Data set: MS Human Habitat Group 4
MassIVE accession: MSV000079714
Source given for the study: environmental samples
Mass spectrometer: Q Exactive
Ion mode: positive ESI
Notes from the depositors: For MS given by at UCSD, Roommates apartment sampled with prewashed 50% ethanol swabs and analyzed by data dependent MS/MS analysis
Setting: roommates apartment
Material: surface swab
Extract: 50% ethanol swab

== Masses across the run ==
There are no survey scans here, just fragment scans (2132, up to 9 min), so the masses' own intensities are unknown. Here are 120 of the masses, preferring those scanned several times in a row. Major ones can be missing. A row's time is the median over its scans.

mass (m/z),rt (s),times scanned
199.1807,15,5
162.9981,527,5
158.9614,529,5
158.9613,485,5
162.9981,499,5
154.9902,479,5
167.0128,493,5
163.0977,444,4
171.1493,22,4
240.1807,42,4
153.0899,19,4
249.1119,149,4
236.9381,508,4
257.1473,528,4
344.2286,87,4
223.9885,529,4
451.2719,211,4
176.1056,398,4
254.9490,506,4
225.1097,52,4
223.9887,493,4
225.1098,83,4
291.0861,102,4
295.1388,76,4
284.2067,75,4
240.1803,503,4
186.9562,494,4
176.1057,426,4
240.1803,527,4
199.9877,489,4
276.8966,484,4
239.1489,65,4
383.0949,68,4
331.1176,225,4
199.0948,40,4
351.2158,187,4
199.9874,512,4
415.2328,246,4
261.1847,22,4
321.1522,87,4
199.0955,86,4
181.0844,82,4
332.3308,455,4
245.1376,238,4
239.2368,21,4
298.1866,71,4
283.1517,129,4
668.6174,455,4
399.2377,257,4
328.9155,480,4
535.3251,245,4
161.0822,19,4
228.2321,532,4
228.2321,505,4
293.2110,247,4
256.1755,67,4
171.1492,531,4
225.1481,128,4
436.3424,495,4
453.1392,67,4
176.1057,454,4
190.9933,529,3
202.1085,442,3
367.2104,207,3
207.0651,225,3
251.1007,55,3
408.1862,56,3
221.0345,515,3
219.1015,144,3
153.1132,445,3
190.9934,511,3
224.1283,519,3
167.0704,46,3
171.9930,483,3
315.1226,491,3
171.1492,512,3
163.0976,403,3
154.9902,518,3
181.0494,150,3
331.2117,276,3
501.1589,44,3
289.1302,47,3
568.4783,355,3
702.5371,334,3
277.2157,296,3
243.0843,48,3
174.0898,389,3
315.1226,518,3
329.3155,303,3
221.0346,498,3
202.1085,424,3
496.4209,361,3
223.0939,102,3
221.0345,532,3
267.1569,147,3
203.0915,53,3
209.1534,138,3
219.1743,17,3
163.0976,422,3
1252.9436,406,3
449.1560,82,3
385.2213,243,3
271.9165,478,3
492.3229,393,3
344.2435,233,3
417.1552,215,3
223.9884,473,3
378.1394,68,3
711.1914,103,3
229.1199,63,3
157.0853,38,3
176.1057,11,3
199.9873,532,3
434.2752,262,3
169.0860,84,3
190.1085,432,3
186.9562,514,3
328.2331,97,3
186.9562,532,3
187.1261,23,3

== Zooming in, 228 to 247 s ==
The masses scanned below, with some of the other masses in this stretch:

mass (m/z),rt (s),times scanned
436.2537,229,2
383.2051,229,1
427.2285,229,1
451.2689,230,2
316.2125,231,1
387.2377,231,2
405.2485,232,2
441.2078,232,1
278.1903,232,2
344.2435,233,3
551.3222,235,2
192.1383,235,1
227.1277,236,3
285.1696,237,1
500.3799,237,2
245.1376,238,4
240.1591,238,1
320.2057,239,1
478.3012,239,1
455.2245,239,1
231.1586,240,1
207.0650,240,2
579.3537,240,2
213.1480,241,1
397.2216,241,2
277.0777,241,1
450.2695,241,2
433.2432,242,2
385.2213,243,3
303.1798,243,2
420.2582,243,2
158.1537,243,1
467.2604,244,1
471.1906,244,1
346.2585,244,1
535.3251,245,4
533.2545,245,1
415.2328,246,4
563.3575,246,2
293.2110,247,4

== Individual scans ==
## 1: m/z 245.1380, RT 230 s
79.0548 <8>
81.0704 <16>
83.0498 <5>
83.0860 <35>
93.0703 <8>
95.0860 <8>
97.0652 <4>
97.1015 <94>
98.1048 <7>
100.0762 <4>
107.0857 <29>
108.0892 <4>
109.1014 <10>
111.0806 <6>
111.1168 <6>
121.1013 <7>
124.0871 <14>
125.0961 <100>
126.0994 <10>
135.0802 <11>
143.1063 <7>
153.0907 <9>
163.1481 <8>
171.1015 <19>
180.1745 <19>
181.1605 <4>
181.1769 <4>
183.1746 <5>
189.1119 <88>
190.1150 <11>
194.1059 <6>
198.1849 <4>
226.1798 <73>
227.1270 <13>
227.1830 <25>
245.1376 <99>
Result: Ion formula probably C12H21O5+. Estimated probability 0.67.
Peak formulas, by exact mass:
  245.1376: precursor
  189.1119: C9H17O4+ loss of C3H4O
  171.1015: C9H15O3+ loss of C3H6O2
  153.0907: C9H13O2+ loss of C3H8O3
  143.1063: C8H15O2+
  135.0802: C9H11O+
  121.1013: C9H13+
  111.1168: C8H15+
  111.0806: C7H11O+
  109.1014: C8H13+
  107.0857: C8H11+
  97.1015: C7H13+
  97.0652: C6H9O+
  95.0860: C7H11+
  93.0703: C7H9+
  83.0860: C6H11+
  83.0498: C5H7O+
  81.0704: C6H9+
  79.0548: C6H7+

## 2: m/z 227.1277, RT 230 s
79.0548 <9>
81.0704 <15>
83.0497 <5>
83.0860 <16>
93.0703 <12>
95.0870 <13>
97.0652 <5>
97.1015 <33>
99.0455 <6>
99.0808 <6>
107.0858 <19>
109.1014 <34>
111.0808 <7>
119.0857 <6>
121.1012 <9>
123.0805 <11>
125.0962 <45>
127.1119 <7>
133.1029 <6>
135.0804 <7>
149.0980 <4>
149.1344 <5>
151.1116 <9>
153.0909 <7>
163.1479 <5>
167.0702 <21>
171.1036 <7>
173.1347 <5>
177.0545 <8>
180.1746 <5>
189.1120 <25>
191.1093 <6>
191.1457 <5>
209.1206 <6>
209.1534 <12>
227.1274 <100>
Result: Ion formula C12H19O4+; adduct and structure open. May be an in-source fragment. Estimated probability 0.99.
Peak formulas, by exact mass:
  227.1274: precursor
  189.1120: C9H17O4+ loss of C3H2
  167.0702: C9H11O3+ loss of C3H8O
  153.0909: C9H13O2+ loss of C3H6O2
  151.1116: C10H15O+ loss of C2H4O3
  135.0804: C9H11O+ loss of C3H8O3
  127.1119: C8H15O+
  123.0805: C8H11O+
  121.1012: C9H13+
  119.0857: C9H11+
  111.0808: C7H11O+
  109.1014: C8H13+
  107.0858: C8H11+
  99.0808: C6H11O+
  97.1015: C7H13+
  97.0652: C6H9O+
  93.0703: C7H9+
  83.0860: C6H11+
  83.0497: C5H7O+
  81.0704: C6H9+
  79.0548: C6H7+

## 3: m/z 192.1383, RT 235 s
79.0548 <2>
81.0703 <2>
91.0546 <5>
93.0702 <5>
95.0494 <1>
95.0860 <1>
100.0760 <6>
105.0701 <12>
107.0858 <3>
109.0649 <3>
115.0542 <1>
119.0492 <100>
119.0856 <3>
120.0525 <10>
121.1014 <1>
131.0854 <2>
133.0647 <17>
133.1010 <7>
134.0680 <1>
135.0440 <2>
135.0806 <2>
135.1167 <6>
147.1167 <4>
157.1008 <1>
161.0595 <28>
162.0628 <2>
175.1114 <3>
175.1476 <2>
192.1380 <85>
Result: Ion formula C12H18NO+; adduct and structure open. Estimated probability 1.00.
Peak formulas, by exact mass:
  192.1380: precursor
  147.1167: C11H15+ loss of CH3NO
  135.1167: C10H15+ loss of C2H3NO
  133.0647: C9H9O+ loss of C3H9N
  119.0492: C8H7O+ loss of C4H11N
  105.0701: C8H9+ loss of C4H9NO
  100.0760: C5H10NO+ loss of C7H8
  93.0702: C7H9+ loss of C5H9NO
  91.0546: C7H7+

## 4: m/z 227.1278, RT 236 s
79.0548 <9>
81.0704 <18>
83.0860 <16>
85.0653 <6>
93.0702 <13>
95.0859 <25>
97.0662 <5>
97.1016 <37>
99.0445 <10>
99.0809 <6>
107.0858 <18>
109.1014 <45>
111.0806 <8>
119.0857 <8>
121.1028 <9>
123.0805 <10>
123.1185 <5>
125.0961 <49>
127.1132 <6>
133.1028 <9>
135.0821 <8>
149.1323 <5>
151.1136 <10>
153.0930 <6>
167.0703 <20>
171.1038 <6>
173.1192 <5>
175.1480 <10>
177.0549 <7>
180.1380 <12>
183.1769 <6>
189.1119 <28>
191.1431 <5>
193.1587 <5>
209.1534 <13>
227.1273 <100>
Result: Ion formula C12H19O4+; adduct and structure open. May be an in-source fragment. Estimated probability 0.99.
Peak formulas, by exact mass:
  227.1273: precursor
  189.1119: C9H17O4+ loss of C3H2
  167.0703: C9H11O3+ loss of C3H8O
  149.1323: C11H17+ loss of CH2O4
  123.0805: C8H11O+
  119.0857: C9H11+
  111.0806: C7H11O+
  109.1014: C8H13+
  107.0858: C8H11+
  99.0809: C6H11O+
  99.0445: C5H7O2+
  97.1016: C7H13+
  95.0859: C7H11+
  93.0702: C7H9+
  85.0653: C5H9O+
  83.0860: C6H11+
  81.0704: C6H9+
  79.0548: C6H7+

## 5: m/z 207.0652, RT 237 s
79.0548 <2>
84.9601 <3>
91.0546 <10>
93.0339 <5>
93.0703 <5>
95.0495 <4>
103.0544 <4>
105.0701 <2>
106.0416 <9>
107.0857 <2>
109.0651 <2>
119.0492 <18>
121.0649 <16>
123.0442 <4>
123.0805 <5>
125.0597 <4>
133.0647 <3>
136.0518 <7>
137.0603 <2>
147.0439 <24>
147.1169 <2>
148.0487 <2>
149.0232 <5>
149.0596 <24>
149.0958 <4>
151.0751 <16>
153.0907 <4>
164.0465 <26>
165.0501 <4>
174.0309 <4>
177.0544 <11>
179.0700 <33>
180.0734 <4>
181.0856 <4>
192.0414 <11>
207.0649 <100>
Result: Ion formula C11H11O4+; adduct and structure open. Estimated probability 1.00.
Peak formulas, by exact mass:
  207.0649: precursor
  192.0414: C10H8O4+•
  179.0700: C10H11O3+ loss of CO
  177.0544: C10H9O3+ loss of CH2O
  174.0309: C10H6O3+•
  164.0465: C9H8O3+•
  151.0751: C9H11O2+ loss of C2O2
  149.0596: C9H9O2+ loss of C2H2O2
  149.0232: C8H5O3+ loss of C3H6O
  147.0439: C9H7O2+ loss of C2H4O2
  137.0603: C8H9O2+ loss of C3H2O2
  136.0518: C8H8O2+•
  133.0647: C9H9O+ loss of C2H2O3
  125.0597: C7H9O2+ loss of C4H2O2
  123.0805: C8H11O+ loss of C3O3
  123.0442: C7H7O2+ loss of C4H4O2
  121.0649: C8H9O+ loss of C3H2O3
  119.0492: C8H7O+ loss of C3H4O3
  109.0651: C7H9O+ loss of C4H2O3
  107.0857: C8H11+ loss of C3O4
  106.0416: C7H6O+•
  105.0701: C8H9+
  103.0544: C8H7+
  95.0495: C6H7O+
  93.0703: C7H9+
  93.0339: C6H5O+
  91.0546: C7H7+
  79.0548: C6H7+
Candidates, with the chance of each:
  0.07 4-(hydroxymethyl)-5,7-dimethoxy-3H-2-benzofuran-1-one, COc1cc(OC)c2c(c1CO)COC2=O as [M+H-H2O]+
  0.04 5,7-dimethoxy-1-benzofuran-2-carbaldehyde, COc1cc(OC)c2oc(C=O)cc2c1 as [M+H]+
  0.89 other

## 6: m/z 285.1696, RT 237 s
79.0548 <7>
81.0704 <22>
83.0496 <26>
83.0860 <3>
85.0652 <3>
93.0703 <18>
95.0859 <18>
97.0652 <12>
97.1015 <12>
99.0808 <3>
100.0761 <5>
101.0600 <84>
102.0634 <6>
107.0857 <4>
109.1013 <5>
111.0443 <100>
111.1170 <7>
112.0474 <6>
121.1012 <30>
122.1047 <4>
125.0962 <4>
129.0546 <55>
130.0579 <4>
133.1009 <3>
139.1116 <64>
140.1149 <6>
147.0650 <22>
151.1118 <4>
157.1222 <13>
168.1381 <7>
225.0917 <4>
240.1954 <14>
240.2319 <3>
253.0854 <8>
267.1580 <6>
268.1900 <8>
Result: Ion formula C15H25O5+; adduct and structure open. Estimated probability 0.99.
Peak formulas, by exact mass:
  157.1222: C9H17O2+
  151.1118: C10H15O+
  147.0650: C6H11O4+
  139.1116: C9H15O+
  129.0546: C6H9O3+
  121.1012: C9H13+
  111.1170: C8H15+
  111.0443: C6H7O2+
  109.1013: C8H13+
  107.0857: C8H11+
  101.0600: C5H9O2+
  97.1015: C7H13+
  97.0652: C6H9O+
  95.0859: C7H11+
  93.0703: C7H9+
  83.0496: C5H7O+
  81.0704: C6H9+
  79.0548: C6H7+

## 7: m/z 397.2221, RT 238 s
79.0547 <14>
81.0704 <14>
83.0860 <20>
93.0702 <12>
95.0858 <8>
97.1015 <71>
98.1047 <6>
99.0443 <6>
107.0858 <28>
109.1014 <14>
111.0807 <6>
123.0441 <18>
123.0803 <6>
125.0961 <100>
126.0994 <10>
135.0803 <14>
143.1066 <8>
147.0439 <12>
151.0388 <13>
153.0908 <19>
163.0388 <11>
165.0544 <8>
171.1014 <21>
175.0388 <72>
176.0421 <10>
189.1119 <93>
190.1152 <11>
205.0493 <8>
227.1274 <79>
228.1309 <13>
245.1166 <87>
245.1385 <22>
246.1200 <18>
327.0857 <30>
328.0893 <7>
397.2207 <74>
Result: Ion formula C21H33O7+; adduct and structure open. This ion alone may not settle the call. Estimated probability 0.91.
Peak formulas, by exact mass:
  397.2207: precursor
  245.1385: C12H21O5+
  227.1274: C12H19O4+
  205.0493: C11H9O4+
  189.1119: C9H17O4+
  175.0388: C10H7O3+
  171.1014: C9H15O3+
  165.0544: C9H9O3+
  163.0388: C9H7O3+
  153.0908: C9H13O2+
  151.0388: C8H7O3+
  147.0439: C9H7O2+
  143.1066: C8H15O2+
  135.0803: C9H11O+
  123.0803: C8H11O+
  123.0441: C7H7O2+
  111.0807: C7H11O+
  109.1014: C8H13+
  107.0858: C8H11+
  99.0443: C5H7O2+
  97.1015: C7H13+
  95.0858: C7H11+
  93.0702: C7H9+
  83.0860: C6H11+
  81.0704: C6H9+
  79.0547: C6H7+

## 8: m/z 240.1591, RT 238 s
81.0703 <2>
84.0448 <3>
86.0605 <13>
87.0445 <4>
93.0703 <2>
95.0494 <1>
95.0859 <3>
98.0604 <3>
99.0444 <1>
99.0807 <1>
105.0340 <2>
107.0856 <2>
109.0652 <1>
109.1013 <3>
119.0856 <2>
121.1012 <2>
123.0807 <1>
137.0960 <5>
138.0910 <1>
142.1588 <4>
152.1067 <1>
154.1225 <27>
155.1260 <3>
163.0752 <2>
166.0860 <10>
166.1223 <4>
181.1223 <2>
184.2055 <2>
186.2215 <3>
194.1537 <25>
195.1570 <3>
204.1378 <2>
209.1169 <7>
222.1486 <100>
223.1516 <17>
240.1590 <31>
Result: Ion C13H22NO3+, likely [M+H]+ of C13H21NO3; structure open. Estimated probability 0.80.
Peak formulas, by exact mass:
  240.1590: precursor
  222.1486: C13H20NO2+ loss of H2O
  209.1169: C12H17O3+ loss of CH5N
  194.1537: C12H20NO+ loss of CH2O2
  166.1223: C10H16NO+ loss of C3H6O2
  166.0860: C9H12NO2+ loss of C4H10O
  154.1225: C9H16NO+ loss of C4H6O2
  142.1588: C9H20N+ loss of C4H2O3
  137.0960: C9H13O+
  86.0605: C4H8NO+

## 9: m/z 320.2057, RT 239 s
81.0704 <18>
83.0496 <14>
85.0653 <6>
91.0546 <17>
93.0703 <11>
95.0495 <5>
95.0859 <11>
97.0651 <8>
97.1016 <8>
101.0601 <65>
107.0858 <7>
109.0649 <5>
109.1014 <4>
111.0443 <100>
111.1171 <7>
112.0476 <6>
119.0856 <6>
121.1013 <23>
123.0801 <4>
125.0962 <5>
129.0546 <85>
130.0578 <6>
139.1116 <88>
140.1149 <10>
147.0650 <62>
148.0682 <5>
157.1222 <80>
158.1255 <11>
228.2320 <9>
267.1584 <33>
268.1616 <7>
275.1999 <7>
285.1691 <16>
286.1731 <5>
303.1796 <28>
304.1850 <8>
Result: Ion C15H30NO6+, likely [M+NH4]+ of C15H26O6; structure open. Estimated probability 0.99.
Peak formulas, by exact mass:
  303.1796: C15H27O6+ loss of NH3
  285.1691: C15H25O5+ loss of H2O + NH3
  267.1584: C15H23O4+ loss of 2 H2O + NH3
  157.1222: C9H17O2+
  147.0650: C6H11O4+
  139.1116: C9H15O+
  129.0546: C6H9O3+
  123.0801: C8H11O+
  121.1013: C9H13+
  119.0856: C9H11+
  111.1171: C8H15+
  111.0443: C6H7O2+
  109.1014: C8H13+
  109.0649: C7H9O+
  107.0858: C8H11+
  101.0601: C5H9O2+
  97.1016: C7H13+
  97.0651: C6H9O+
  95.0859: C7H11+
  95.0495: C6H7O+
  93.0703: C7H9+
  91.0546: C7H7+
  85.0653: C5H9O+
  83.0496: C5H7O+
  81.0704: C6H9+
Candidates for C15H26O6 [M+NH4]+, with the chance of each:
  0.08 2-hydroxy-2-(8-hydroxyoctan-2-yl)-1,3-dioxonane-4,9-dione, CC(CCCCCCO)C1(O)OC(=O)CCCCC(=O)O1
  0.07 O=C(O)CCCCCCCCOC(=O)CCCCC(=O)O (in silico)
  0.04 CC1(O)OC(=O)CCCCC(=O)OC1CCCCCCO
  0.81 other

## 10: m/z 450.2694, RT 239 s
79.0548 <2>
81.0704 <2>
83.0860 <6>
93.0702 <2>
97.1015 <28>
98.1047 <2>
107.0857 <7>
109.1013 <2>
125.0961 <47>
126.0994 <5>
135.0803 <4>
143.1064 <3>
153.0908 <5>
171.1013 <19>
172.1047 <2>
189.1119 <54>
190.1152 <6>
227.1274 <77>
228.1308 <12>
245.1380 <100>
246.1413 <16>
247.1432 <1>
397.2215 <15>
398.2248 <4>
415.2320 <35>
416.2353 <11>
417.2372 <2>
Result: Ion formula probably C21H40NO9+.
Peak formulas, by exact mass:
  415.2320: C21H35O8+ loss of H2O + NH3
  397.2215: C21H33O7+ loss of 2 H2O + NH3
  245.1380: C12H21O5+
  227.1274: C12H19O4+
  189.1119: C9H17O4+
  171.1013: C9H15O3+
  153.0908: C9H13O2+
  135.0803: C9H11O+
  107.0857: C8H11+
  97.1015: C7H13+
  83.0860: C6H11+

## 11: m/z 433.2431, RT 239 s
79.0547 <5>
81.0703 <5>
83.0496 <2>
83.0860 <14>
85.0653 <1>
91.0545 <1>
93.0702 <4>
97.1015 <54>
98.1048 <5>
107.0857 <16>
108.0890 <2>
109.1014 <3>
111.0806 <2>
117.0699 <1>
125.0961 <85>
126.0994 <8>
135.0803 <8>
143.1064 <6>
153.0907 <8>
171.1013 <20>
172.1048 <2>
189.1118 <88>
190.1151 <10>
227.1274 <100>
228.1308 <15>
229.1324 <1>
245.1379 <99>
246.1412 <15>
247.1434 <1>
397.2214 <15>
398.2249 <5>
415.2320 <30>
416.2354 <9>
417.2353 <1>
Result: Ion formula probably C21H37O9+.
Peak formulas, by exact mass:
  415.2320: C21H35O8+ loss of H2O
  397.2214: C21H33O7+ loss of 2 H2O
  245.1379: C12H21O5+
  227.1274: C12H19O4+
  189.1118: C9H17O4+
  171.1013: C9H15O3+
  153.0907: C9H13O2+
  143.1064: C8H15O2+
  135.0803: C9H11O+
  107.0857: C8H11+
  97.1015: C7H13+
  83.0860: C6H11+
  81.0703: C6H9+
  79.0547: C6H7+

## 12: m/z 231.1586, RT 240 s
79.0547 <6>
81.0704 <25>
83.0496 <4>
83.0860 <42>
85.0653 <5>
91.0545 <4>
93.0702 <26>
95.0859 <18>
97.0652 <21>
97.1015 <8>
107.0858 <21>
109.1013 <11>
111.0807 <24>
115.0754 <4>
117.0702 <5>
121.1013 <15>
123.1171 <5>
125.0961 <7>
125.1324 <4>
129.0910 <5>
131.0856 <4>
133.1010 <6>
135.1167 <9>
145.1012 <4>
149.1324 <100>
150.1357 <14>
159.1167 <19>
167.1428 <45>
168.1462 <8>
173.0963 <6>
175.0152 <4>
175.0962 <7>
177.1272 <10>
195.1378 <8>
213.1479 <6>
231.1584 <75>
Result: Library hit: Dodecanedioic acid; C12H22O4; [M+H]+; O=C(O)CCCCCCCCCCC(=O)O. Branching and double-bond position are not determined by this spectrum. Belongs to Lipids and lipid-like molecules > Fatty Acyls.
Peak formulas, by exact mass:
  231.1584: precursor
  213.1479: C12H21O3+ loss of H2O
  195.1378: C12H19O2+ loss of 2 H2O
  177.1272: C12H17O+ loss of 3 H2O
  167.1428: C11H19O+ loss of CH2O2 + H2O
  159.1167: C12H15+
  149.1324: C11H17+
  135.1167: C10H15+
  131.0856: C10H11+
  129.0910: C7H13O2+
  125.1324: C9H17+
  123.1171: C9H15+
  121.1013: C9H13+
  117.0702: C9H9+
  115.0754: C6H11O2+
  111.0807: C7H11O+
  109.1013: C8H13+
  107.0858: C8H11+
  97.1015: C7H13+
  97.0652: C6H9O+
  95.0859: C7H11+
  93.0702: C7H9+
  91.0545: C7H7+
  85.0653: C5H9O+
  83.0860: C6H11+
  83.0496: C5H7O+
  81.0704: C6H9+
  79.0547: C6H7+

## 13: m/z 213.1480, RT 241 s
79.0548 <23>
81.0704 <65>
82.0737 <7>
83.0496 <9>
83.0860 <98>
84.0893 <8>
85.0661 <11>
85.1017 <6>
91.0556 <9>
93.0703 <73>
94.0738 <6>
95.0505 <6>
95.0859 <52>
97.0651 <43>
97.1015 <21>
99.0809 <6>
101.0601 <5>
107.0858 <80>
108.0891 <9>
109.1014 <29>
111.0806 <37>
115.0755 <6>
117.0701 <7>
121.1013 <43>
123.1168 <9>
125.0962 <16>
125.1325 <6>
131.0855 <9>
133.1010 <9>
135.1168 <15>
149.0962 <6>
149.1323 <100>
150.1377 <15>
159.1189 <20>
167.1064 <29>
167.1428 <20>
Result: Comes out with scan 12, and the two masses fit one molecule, C12H22O4, as [M+H]+ there and [M+H-H2O]+ here. So this ion is probably C12H21O3+.
Peak formulas, by exact mass:
  167.1428: C11H19O+ loss of CH2O2
  167.1064: C10H15O2+ loss of C2H6O
  149.1323: C11H17+ loss of CH2O2 + H2O
  149.0962: C10H13O+
  135.1168: C10H15+ loss of C2H6O3
  131.0855: C10H11+
  125.1325: C9H17+ loss of C3H4O3
  123.1168: C9H15+ loss of C3H6O3
  121.1013: C9H13+ loss of C3H8O3
  117.0701: C9H9+
  115.0755: C6H11O2+ loss of C6H10O
  111.0806: C7H11O+
  109.1014: C8H13+
  107.0858: C8H11+
  101.0601: C5H9O2+
  99.0809: C6H11O+
  97.1015: C7H13+
  97.0651: C6H9O+
  95.0859: C7H11+
  93.0703: C7H9+
  85.1017: C6H13+
  83.0860: C6H11+
  83.0496: C5H7O+
  81.0704: C6H9+
  79.0548: C6H7+

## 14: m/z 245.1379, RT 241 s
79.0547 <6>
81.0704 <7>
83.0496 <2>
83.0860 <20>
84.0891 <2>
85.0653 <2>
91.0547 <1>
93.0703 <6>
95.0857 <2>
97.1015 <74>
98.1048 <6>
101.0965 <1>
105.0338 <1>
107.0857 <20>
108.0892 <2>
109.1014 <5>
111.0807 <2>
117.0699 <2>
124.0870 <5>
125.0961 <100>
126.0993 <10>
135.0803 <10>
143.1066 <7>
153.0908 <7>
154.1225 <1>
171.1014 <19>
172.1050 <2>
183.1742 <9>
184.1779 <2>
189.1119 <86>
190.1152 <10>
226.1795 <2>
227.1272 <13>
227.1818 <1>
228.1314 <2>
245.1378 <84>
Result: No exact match. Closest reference: Diethyl 2-methyl-3-oxosuccinate, CCOC(=O)C(=O)C(C)C(=O)OCC ([M+H]+ 203.0914), shifted by +42.0470 (+C3H6). Likely C12H20O5, observed as [M+H]+. The link is tentative.
Peak formulas, by exact mass:
  245.1378: precursor
  189.1119: C9H17O4+ loss of C3H4O
  171.1014: C9H15O3+ loss of C3H6O2
  153.0908: C9H13O2+ loss of C3H8O3
  135.0803: C9H11O+
  111.0807: C7H11O+
  109.1014: C8H13+
  107.0857: C8H11+
  101.0965: C6H13O+
  97.1015: C7H13+
  93.0703: C7H9+
  83.0860: C6H11+
  81.0704: C6H9+
  79.0547: C6H7+

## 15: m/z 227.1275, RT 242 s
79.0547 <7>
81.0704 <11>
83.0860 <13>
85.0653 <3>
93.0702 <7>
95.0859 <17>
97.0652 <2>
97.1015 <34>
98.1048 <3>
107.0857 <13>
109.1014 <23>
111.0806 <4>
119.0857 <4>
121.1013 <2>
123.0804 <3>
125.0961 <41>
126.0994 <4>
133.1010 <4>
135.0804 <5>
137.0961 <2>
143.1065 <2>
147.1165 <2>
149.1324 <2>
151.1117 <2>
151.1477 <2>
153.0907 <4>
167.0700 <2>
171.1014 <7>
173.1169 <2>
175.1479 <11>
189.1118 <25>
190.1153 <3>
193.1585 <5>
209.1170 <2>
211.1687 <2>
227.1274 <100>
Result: Comes out with scan 14, and together they fit one molecule, C12H20O5, as [M+H]+ there and [M+H-H2O]+ here. That would make the ion C12H19O4+.
Peak formulas, by exact mass:
  227.1274: precursor
  209.1170: C12H17O3+ loss of H2O
  189.1118: C9H17O4+ loss of C3H2
  173.1169: C9H17O3+ loss of C3H2O
  171.1014: C9H15O3+ loss of C3H4O
  167.0700: C9H11O3+ loss of C3H8O
  153.0907: C9H13O2+ loss of C3H6O2
  151.1117: C10H15O+ loss of C2H4O3
  149.1324: C11H17+ loss of CH2O4
  147.1165: C11H15+ loss of CH4O4
  143.1065: C8H15O2+ loss of C4H4O2
  137.0961: C9H13O+ loss of C3H6O3
  135.0804: C9H11O+ loss of C3H8O3
  123.0804: C8H11O+
  121.1013: C9H13+
  119.0857: C9H11+
  111.0806: C7H11O+
  109.1014: C8H13+
  107.0857: C8H11+
  97.1015: C7H13+
  97.0652: C6H9O+
  95.0859: C7H11+
  93.0702: C7H9+
  85.0653: C5H9O+
  83.0860: C6H11+
  81.0704: C6H9+
  79.0547: C6H7+

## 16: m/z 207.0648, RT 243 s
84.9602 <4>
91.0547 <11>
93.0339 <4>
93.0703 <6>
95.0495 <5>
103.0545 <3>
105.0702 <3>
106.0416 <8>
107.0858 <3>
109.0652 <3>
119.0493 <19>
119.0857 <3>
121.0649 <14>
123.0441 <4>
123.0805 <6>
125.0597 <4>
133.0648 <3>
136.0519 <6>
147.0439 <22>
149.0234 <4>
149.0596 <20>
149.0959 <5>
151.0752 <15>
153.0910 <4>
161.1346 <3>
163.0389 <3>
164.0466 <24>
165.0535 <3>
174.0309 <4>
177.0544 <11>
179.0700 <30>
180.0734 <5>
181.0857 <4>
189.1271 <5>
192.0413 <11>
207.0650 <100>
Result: Ion formula C11H11O4+; adduct and structure open. Estimated probability 1.00.
Peak formulas, by exact mass:
  207.0650: precursor
  192.0413: C10H8O4+•
  179.0700: C10H11O3+ loss of CO
  177.0544: C10H9O3+ loss of CH2O
  174.0309: C10H6O3+•
  164.0466: C9H8O3+•
  163.0389: C9H7O3+ loss of C2H4O
  151.0752: C9H11O2+ loss of C2O2
  149.0596: C9H9O2+ loss of C2H2O2
  149.0234: C8H5O3+ loss of C3H6O
  147.0439: C9H7O2+ loss of C2H4O2
  136.0519: C8H8O2+•
  133.0648: C9H9O+ loss of C2H2O3
  125.0597: C7H9O2+ loss of C4H2O2
  123.0805: C8H11O+ loss of C3O3
  123.0441: C7H7O2+ loss of C4H4O2
  121.0649: C8H9O+ loss of C3H2O3
  119.0857: C9H11+ loss of C2O4
  119.0493: C8H7O+ loss of C3H4O3
  109.0652: C7H9O+ loss of C4H2O3
  107.0858: C8H11+ loss of C3O4
  106.0416: C7H6O+•
  105.0702: C8H9+
  103.0545: C8H7+
  95.0495: C6H7O+
  93.0703: C7H9+
  93.0339: C6H5O+
  91.0547: C7H7+

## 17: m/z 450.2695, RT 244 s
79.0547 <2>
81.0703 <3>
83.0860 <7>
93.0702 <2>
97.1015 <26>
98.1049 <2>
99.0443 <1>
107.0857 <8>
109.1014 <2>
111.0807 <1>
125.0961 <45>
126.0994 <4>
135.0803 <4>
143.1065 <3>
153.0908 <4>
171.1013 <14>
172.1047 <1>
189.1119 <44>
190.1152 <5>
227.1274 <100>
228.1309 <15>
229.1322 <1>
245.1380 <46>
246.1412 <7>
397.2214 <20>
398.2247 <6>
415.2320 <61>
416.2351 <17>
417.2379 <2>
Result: Ion formula probably C21H40NO9+.
Peak formulas, by exact mass:
  415.2320: C21H35O8+ loss of H2O + NH3
  397.2214: C21H33O7+ loss of 2 H2O + NH3
  245.1380: C12H21O5+
  227.1274: C12H19O4+
  189.1119: C9H17O4+
  171.1013: C9H15O3+
  153.0908: C9H13O2+
  107.0857: C8H11+
  97.1015: C7H13+
  83.0860: C6H11+

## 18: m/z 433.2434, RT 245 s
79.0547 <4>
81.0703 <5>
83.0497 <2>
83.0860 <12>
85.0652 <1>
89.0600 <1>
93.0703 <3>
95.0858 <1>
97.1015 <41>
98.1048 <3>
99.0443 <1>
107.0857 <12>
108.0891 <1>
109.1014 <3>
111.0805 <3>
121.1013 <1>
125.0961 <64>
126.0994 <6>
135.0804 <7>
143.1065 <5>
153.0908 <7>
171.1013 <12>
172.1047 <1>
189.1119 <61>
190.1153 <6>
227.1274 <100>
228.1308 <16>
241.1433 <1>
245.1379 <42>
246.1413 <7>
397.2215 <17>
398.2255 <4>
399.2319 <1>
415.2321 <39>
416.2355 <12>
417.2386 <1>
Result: Ion formula probably C21H37O9+.
Peak formulas, by exact mass:
  415.2321: C21H35O8+ loss of H2O
  397.2215: C21H33O7+ loss of 2 H2O
  245.1379: C12H21O5+
  227.1274: C12H19O4+
  189.1119: C9H17O4+
  171.1013: C9H15O3+
  153.0908: C9H13O2+
  143.1065: C8H15O2+
  135.0804: C9H11O+
  107.0857: C8H11+
  97.1015: C7H13+
  83.0860: C6H11+
  81.0703: C6H9+
  79.0547: C6H7+

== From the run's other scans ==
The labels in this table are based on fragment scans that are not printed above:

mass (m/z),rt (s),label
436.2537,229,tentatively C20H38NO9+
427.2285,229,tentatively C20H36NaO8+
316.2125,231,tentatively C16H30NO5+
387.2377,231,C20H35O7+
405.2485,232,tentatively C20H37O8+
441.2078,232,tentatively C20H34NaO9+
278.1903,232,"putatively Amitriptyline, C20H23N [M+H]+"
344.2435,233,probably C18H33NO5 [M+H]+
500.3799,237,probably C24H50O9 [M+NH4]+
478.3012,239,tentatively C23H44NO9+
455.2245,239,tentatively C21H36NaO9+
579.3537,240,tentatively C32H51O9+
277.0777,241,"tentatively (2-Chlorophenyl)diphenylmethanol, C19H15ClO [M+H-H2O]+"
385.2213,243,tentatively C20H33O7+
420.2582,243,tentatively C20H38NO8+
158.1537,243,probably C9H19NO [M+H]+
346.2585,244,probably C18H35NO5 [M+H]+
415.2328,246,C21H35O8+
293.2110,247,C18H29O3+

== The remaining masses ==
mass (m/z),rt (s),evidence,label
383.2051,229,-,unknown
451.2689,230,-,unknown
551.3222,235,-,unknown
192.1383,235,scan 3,C12H18NO+
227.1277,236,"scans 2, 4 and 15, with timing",probably [M+H-H2O]+ of the molecule that gives 245.1376 (C12H20O5)
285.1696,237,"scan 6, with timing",probably [M+H-H2O]+ of the molecule that gives 320.2057 (C15H26O6)
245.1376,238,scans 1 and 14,probably C12H20O5 [M+H]+
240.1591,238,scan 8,probably C13H21NO3 [M+H]+
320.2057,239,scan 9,probably C15H26O6 [M+NH4]+
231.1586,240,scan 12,"putatively Dodecanedioic acid or an isomer, C12H22O4 [M+H]+"
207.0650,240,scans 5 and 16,C11H11O4+
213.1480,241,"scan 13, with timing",probably [M+H-H2O]+ of the molecule that gives 231.1586 (putatively Dodecanedioic acid or an isomer)
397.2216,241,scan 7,probably C21H33O7+
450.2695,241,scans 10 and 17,tentatively C21H40NO9+
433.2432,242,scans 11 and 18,tentatively C21H37O9+
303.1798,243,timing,probably [M+H]+ of the molecule that gives 320.2057 (C15H26O6)
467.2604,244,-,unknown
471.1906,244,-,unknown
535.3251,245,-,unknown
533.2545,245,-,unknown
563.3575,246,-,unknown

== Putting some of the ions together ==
- At 238 s, 2 masses probably come from one molecule, C12H20O5: 245.1376 [M+H]+ and 227.1277 [M+H-H2O]+.
- At 239 s, 3 masses probably come from one molecule, C15H26O6: 320.2057 [M+NH4]+, 303.1798 [M+H]+ and 285.1696 [M+H-H2O]+.
- At 240 s, 2 masses probably come from one molecule, putatively Dodecanedioic acid or an isomer (C12H22O4): 231.1586 [M+H]+ and 213.1480 [M+H-H2O]+.